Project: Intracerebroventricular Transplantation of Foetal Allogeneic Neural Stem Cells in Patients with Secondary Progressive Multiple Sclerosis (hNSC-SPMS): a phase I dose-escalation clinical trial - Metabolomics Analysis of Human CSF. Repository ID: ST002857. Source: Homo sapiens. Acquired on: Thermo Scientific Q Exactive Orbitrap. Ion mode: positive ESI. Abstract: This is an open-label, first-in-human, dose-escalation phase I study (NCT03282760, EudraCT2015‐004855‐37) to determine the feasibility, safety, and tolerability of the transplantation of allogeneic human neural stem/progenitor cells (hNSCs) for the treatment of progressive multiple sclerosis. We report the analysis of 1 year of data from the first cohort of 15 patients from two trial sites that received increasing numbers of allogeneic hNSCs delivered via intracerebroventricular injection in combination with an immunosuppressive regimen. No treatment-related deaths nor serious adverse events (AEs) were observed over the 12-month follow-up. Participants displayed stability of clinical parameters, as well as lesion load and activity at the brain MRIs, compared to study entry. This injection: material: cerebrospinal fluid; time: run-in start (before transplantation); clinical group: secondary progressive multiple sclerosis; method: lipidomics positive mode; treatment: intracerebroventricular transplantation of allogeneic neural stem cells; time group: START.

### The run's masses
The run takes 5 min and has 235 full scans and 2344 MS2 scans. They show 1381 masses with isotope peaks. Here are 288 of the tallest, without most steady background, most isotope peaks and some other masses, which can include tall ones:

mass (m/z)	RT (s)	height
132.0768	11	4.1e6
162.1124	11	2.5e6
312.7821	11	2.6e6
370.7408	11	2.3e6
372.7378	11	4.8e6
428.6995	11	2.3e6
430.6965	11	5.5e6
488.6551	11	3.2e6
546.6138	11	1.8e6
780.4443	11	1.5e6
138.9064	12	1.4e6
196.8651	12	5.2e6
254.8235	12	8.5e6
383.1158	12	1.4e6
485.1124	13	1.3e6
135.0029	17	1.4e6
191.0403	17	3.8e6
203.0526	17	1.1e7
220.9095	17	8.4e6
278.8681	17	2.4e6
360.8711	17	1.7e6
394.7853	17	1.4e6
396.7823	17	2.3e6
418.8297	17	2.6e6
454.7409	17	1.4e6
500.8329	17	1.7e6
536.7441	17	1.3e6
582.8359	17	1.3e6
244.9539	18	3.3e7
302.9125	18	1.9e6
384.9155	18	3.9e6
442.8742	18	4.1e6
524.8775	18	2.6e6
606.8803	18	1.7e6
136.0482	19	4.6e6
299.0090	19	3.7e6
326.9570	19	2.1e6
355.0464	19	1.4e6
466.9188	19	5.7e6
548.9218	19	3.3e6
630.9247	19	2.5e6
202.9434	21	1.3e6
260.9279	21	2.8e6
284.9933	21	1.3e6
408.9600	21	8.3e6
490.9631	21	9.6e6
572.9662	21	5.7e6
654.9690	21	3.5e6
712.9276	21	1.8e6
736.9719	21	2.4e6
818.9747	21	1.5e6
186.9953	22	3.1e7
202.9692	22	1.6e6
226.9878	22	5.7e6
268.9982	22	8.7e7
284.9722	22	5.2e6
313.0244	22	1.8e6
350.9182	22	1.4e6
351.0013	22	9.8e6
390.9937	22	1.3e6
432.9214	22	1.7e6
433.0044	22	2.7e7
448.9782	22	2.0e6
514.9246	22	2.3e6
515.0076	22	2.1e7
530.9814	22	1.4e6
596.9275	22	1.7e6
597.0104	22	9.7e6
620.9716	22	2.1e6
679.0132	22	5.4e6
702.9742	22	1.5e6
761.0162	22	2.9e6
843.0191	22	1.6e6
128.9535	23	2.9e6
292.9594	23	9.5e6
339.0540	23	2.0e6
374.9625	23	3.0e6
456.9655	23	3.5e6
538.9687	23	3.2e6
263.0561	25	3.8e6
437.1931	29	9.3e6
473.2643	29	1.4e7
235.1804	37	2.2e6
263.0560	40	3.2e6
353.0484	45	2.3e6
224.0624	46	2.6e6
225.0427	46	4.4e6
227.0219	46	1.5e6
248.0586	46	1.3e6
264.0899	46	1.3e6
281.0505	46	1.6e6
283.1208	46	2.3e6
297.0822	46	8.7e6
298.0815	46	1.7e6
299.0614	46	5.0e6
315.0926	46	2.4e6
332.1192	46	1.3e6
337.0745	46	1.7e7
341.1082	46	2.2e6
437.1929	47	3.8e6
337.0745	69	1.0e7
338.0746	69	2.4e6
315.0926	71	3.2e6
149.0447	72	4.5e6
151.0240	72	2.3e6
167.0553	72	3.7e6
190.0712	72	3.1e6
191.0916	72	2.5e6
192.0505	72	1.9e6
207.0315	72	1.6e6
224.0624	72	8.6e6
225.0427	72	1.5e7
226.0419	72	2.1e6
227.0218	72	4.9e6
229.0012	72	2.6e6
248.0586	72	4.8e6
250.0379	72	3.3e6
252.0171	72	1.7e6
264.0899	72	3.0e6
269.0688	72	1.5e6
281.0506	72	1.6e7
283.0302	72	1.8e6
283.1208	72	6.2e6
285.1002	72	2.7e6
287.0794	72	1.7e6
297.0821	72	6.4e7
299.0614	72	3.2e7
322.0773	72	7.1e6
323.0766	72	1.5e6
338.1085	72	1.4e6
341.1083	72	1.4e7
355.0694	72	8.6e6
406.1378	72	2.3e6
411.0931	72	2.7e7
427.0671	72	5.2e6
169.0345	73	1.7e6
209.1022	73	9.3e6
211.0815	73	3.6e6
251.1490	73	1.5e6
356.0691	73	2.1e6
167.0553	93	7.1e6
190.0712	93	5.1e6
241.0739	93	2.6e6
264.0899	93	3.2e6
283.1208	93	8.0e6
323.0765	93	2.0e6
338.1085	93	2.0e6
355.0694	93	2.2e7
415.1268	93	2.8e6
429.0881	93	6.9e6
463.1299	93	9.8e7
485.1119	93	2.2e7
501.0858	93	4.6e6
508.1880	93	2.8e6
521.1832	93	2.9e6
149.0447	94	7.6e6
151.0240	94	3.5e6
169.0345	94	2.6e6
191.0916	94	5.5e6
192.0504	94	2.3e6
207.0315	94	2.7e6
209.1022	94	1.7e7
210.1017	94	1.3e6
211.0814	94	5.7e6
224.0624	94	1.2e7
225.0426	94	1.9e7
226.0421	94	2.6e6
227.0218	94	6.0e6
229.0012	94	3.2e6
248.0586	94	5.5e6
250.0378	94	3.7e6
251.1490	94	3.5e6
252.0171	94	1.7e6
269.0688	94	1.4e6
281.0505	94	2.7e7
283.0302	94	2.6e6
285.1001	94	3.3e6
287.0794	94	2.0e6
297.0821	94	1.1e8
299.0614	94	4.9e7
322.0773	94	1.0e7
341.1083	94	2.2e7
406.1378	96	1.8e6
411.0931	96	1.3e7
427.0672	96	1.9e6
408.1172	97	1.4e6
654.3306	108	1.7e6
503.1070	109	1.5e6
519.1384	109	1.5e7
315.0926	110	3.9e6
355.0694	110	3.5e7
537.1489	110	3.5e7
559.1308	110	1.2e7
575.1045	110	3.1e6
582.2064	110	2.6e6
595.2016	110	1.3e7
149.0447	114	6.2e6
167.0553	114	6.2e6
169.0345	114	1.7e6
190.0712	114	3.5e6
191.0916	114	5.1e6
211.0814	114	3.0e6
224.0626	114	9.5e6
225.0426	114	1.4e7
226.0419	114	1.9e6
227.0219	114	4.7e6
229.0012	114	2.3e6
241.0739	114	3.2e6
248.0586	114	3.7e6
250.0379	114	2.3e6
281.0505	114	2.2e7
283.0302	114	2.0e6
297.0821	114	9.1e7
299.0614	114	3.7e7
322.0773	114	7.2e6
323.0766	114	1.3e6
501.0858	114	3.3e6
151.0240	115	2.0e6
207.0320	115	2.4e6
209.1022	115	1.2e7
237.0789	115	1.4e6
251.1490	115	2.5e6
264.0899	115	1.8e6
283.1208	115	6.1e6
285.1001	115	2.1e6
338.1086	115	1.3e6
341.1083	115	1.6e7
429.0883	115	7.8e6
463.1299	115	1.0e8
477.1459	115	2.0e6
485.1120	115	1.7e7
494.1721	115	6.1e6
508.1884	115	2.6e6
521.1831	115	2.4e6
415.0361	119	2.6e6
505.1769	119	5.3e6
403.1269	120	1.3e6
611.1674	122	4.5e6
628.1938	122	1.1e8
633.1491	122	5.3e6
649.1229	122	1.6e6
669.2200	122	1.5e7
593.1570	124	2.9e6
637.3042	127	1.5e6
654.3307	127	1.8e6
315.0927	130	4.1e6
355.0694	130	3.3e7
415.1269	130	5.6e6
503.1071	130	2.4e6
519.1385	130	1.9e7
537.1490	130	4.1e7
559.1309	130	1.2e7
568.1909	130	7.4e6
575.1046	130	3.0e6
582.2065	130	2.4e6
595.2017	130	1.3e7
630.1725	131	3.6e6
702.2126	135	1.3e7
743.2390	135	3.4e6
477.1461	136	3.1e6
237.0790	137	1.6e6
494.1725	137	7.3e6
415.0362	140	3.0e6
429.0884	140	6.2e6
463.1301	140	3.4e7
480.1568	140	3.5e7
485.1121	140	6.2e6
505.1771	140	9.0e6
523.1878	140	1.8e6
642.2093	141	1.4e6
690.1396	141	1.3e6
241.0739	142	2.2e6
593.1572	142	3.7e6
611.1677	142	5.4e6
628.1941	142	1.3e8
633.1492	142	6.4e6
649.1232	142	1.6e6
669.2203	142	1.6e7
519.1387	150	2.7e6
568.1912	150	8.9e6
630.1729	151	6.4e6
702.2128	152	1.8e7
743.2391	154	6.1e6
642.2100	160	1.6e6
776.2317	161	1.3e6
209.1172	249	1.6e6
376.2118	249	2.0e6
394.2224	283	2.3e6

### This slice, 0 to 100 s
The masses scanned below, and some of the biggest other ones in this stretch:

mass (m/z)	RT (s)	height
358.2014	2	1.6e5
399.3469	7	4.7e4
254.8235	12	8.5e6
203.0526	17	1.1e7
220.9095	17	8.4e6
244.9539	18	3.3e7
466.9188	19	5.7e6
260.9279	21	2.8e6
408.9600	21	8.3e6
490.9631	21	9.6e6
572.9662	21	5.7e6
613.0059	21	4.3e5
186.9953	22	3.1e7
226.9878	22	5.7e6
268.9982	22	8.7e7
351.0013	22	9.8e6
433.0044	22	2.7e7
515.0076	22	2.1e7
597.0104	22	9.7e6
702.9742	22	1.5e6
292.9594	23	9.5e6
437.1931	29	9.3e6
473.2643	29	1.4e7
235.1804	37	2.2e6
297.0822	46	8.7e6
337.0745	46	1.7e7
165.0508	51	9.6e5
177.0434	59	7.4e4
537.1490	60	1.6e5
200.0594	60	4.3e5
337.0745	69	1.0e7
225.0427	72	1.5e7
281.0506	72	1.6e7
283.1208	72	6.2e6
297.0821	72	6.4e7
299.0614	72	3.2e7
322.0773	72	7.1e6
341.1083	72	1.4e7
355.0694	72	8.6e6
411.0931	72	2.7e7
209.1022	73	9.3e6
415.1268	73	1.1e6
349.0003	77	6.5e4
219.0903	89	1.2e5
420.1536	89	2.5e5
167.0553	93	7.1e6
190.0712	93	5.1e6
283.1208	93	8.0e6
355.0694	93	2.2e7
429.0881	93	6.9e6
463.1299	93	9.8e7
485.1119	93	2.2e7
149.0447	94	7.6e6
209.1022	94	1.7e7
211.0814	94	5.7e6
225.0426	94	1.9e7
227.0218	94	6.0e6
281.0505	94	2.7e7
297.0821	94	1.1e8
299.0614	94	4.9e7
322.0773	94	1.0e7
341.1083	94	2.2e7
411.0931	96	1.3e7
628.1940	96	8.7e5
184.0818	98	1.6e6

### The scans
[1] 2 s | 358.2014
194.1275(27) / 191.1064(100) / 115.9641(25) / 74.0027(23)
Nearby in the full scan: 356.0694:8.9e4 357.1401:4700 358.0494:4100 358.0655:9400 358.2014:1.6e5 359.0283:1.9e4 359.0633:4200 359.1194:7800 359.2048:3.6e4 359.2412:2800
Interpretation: The ion is C21H28NO4+.
Peak formulas, by exact mass: 191.1064: C12H15O2+

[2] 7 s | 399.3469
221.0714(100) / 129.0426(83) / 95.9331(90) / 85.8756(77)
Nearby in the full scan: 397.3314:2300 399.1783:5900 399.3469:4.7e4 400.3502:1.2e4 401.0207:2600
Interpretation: Best ion formula, uncertain: C24H47O4+. Much of the strong signal is not assigned to this ion.

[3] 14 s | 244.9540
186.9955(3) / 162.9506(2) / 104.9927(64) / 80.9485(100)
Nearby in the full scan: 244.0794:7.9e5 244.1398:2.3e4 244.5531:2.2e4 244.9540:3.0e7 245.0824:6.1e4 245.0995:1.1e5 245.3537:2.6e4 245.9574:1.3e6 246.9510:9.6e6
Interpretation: Reads as inorganic or metal-containing ion.

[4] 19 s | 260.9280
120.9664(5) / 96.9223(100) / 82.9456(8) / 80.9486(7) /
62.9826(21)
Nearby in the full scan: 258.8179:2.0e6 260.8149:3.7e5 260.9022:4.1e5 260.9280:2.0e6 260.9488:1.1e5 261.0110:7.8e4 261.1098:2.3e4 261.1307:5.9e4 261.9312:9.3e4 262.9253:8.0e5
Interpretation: Reads as inorganic or metal-containing ion.

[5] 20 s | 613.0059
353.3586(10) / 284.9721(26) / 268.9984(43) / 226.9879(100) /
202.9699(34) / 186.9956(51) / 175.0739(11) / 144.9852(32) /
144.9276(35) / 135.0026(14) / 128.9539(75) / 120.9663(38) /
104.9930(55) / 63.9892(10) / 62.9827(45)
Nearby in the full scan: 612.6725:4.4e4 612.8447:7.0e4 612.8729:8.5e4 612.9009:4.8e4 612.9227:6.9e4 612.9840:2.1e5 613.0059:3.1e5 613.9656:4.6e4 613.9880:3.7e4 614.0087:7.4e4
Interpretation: Reads as inorganic or metal-containing ion. The spectrum may be mixed.

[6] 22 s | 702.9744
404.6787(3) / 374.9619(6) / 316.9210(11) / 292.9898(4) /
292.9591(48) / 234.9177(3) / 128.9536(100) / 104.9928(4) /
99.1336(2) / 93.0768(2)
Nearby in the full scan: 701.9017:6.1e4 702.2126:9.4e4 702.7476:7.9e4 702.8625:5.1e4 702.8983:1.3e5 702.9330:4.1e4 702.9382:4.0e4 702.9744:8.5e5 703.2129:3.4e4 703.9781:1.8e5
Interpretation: No annotation.

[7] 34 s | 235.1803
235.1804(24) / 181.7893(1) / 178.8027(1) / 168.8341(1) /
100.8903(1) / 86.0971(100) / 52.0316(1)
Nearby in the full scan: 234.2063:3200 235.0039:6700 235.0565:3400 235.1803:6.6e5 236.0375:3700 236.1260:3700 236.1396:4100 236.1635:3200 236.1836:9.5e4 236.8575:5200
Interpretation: C14H23N2O+; most likely C14H22N2O as [M+H]+. No structure assigned.
Peak formulas, by exact mass: 235.1804: C14H23N2O+ precursor | 86.0971: C5H12N+

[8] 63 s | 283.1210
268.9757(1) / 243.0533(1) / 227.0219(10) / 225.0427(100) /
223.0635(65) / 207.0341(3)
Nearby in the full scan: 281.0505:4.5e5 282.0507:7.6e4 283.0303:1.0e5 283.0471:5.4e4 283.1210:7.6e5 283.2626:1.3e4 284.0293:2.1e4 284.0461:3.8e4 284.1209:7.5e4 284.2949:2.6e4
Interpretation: Reads as siloxane background ion.

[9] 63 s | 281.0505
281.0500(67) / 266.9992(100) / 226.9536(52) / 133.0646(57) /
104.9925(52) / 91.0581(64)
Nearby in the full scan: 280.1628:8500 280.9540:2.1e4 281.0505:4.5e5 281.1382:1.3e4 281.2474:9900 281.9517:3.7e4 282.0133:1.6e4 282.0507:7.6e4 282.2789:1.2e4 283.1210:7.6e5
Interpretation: Reads as siloxane background ion. A better scan would help confirm this.

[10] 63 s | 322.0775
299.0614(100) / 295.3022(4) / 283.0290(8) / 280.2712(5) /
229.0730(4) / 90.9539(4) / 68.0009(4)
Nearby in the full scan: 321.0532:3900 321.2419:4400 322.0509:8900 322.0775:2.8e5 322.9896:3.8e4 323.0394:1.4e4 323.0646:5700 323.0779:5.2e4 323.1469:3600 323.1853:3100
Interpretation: Reads as siloxane background ion. A better scan would help confirm this.

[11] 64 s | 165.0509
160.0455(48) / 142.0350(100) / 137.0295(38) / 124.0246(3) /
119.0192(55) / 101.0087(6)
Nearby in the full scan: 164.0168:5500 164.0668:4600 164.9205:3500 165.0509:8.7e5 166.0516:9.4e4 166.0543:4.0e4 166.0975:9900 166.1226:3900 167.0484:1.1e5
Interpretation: Reads as magnesium adduct ion (MgC6H9N2O2+).

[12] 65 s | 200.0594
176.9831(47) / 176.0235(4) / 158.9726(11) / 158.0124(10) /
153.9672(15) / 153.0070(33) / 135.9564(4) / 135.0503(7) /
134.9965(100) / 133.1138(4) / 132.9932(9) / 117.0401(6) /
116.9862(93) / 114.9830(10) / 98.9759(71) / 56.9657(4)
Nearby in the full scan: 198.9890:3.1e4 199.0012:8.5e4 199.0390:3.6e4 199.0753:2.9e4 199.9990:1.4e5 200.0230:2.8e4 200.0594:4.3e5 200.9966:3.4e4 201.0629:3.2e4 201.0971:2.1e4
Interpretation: Reads as calcium adduct ion (CaC8H13N2Na+).

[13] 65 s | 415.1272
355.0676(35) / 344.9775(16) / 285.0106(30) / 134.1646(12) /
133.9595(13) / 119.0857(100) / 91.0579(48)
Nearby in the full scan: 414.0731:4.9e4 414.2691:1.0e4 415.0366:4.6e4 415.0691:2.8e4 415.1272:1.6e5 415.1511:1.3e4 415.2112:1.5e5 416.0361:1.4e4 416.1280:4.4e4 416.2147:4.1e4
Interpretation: Reads as siloxane background ion. The spectrum may be mixed.

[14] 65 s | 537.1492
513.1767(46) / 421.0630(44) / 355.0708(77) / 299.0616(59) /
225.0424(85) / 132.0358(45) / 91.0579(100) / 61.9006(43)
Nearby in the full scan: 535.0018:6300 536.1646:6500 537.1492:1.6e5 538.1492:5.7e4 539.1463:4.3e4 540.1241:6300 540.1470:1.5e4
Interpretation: Reads as siloxane background ion. A better scan would help confirm this.

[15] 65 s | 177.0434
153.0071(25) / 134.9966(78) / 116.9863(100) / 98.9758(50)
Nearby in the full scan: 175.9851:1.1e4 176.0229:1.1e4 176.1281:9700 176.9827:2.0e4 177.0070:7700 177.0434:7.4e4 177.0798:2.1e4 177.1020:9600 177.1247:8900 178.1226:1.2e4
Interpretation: Reads as calcium adduct ion (CaC5H13O4+). The spectrum may be mixed.

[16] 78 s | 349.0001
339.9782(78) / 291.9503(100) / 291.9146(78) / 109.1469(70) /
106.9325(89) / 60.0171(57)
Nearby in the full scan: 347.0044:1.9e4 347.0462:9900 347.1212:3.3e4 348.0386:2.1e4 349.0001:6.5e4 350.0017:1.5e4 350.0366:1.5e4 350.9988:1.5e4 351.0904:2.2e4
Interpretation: Reads as inorganic or metal-containing ion.

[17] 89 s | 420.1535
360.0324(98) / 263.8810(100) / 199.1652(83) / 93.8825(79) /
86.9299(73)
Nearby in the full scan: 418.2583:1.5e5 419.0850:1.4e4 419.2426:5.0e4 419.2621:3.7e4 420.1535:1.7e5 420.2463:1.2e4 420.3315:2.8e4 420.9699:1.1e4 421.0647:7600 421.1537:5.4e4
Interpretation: Best ion formula, uncertain: C21H23N3NaO5+. A better scan would help confirm this. Much of the strong signal is not assigned to this ion.

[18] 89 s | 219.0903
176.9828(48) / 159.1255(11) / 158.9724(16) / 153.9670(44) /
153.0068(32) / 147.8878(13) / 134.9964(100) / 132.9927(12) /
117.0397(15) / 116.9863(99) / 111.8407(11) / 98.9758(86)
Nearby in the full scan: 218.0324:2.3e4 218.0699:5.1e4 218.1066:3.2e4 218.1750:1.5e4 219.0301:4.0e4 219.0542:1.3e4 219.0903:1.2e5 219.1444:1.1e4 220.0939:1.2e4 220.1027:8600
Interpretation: Reads as calcium adduct ion (CaC8H19O4+).

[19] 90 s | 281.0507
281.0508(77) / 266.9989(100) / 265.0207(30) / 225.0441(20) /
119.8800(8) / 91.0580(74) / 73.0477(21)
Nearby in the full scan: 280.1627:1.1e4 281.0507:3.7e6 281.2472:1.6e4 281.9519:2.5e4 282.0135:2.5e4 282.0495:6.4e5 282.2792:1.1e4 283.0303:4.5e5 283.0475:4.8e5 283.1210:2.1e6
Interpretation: Reads as siloxane background ion.

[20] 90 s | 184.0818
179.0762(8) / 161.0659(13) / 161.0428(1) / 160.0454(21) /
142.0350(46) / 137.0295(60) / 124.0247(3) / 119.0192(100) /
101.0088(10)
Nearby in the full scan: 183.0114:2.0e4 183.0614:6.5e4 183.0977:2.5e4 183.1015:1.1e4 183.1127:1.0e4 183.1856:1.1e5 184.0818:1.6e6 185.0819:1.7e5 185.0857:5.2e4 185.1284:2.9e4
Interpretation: Reads as magnesium adduct ion (MgC7H14NO3+).

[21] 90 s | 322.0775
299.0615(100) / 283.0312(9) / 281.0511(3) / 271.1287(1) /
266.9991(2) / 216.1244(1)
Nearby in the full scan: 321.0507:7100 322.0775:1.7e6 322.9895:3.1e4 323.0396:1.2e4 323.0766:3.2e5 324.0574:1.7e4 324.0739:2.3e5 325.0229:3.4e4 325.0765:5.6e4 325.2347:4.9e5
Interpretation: Reads as siloxane background ion.

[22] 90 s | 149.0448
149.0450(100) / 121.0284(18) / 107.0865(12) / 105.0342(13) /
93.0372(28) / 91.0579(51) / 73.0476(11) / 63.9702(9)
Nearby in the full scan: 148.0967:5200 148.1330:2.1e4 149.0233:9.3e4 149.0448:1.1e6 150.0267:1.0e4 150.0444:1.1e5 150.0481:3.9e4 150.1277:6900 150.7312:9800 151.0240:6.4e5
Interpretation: The ion is C5H9O5+. Another ion of the same compound would help confirm this.

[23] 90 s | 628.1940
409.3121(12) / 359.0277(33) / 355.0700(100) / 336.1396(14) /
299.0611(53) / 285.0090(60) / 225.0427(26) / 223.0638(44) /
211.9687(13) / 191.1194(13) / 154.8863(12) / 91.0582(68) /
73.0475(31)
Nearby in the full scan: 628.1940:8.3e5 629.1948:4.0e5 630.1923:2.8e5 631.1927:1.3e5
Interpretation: Reads as siloxane background ion.

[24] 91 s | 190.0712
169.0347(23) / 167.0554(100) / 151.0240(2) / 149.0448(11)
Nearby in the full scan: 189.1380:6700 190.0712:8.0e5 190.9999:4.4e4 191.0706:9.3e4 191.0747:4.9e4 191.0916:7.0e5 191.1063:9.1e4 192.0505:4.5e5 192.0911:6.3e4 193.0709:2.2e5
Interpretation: Reads as siloxane background ion.

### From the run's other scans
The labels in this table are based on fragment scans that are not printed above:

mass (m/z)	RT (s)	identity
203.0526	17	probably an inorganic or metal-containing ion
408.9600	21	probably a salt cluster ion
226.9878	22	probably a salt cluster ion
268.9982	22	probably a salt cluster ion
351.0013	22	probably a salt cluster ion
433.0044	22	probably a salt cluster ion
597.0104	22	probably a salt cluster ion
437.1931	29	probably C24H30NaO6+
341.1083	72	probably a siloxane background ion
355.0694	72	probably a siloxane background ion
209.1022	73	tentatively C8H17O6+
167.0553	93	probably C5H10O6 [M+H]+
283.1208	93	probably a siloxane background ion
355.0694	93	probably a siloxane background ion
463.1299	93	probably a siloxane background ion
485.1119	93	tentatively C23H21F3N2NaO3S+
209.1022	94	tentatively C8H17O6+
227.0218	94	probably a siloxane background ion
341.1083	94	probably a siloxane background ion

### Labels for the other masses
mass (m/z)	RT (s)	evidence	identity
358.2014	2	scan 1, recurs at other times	C21H28NO4+ (perhaps background, or a peak's tail)
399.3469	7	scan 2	tentatively C24H47O4+ (the spectrum may be mixed)
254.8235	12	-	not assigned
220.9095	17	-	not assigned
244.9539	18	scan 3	probably an inorganic or metal-containing ion
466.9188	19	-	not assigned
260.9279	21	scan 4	probably an inorganic or metal-containing ion
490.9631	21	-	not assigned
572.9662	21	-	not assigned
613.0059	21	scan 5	probably an inorganic or metal-containing ion
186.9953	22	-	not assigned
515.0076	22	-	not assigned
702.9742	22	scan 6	not assigned
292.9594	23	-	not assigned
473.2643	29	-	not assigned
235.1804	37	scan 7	probably C14H22N2O [M+H]+
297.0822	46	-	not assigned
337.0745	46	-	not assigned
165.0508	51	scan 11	probably a magnesium adduct ion
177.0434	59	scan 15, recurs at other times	probably a calcium adduct ion (perhaps background, or a peak's tail)
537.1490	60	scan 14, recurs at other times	probably a siloxane background ion (perhaps background, or a peak's tail)
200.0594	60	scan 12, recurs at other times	probably a calcium adduct ion (perhaps background, or a peak's tail)
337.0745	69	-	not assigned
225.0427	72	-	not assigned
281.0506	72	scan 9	probably a siloxane background ion
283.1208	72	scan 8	probably a siloxane background ion
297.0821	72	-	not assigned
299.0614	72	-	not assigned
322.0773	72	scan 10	probably a siloxane background ion
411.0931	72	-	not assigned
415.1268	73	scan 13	probably a siloxane background ion
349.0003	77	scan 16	probably an inorganic or metal-containing ion
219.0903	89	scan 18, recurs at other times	probably a calcium adduct ion (perhaps background, or a peak's tail)
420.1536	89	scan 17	tentatively C21H23N3NaO5+ (the spectrum may be mixed)
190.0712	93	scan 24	probably a siloxane background ion
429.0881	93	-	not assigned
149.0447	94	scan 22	probably C5H9O5+
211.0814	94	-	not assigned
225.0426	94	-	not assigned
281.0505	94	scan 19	probably a siloxane background ion
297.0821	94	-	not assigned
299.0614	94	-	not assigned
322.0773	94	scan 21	probably a siloxane background ion
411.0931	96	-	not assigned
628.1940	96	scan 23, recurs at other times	probably a siloxane background ion (perhaps background, or a peak's tail)
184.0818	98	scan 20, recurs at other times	probably a magnesium adduct ion (perhaps background, or a peak's tail)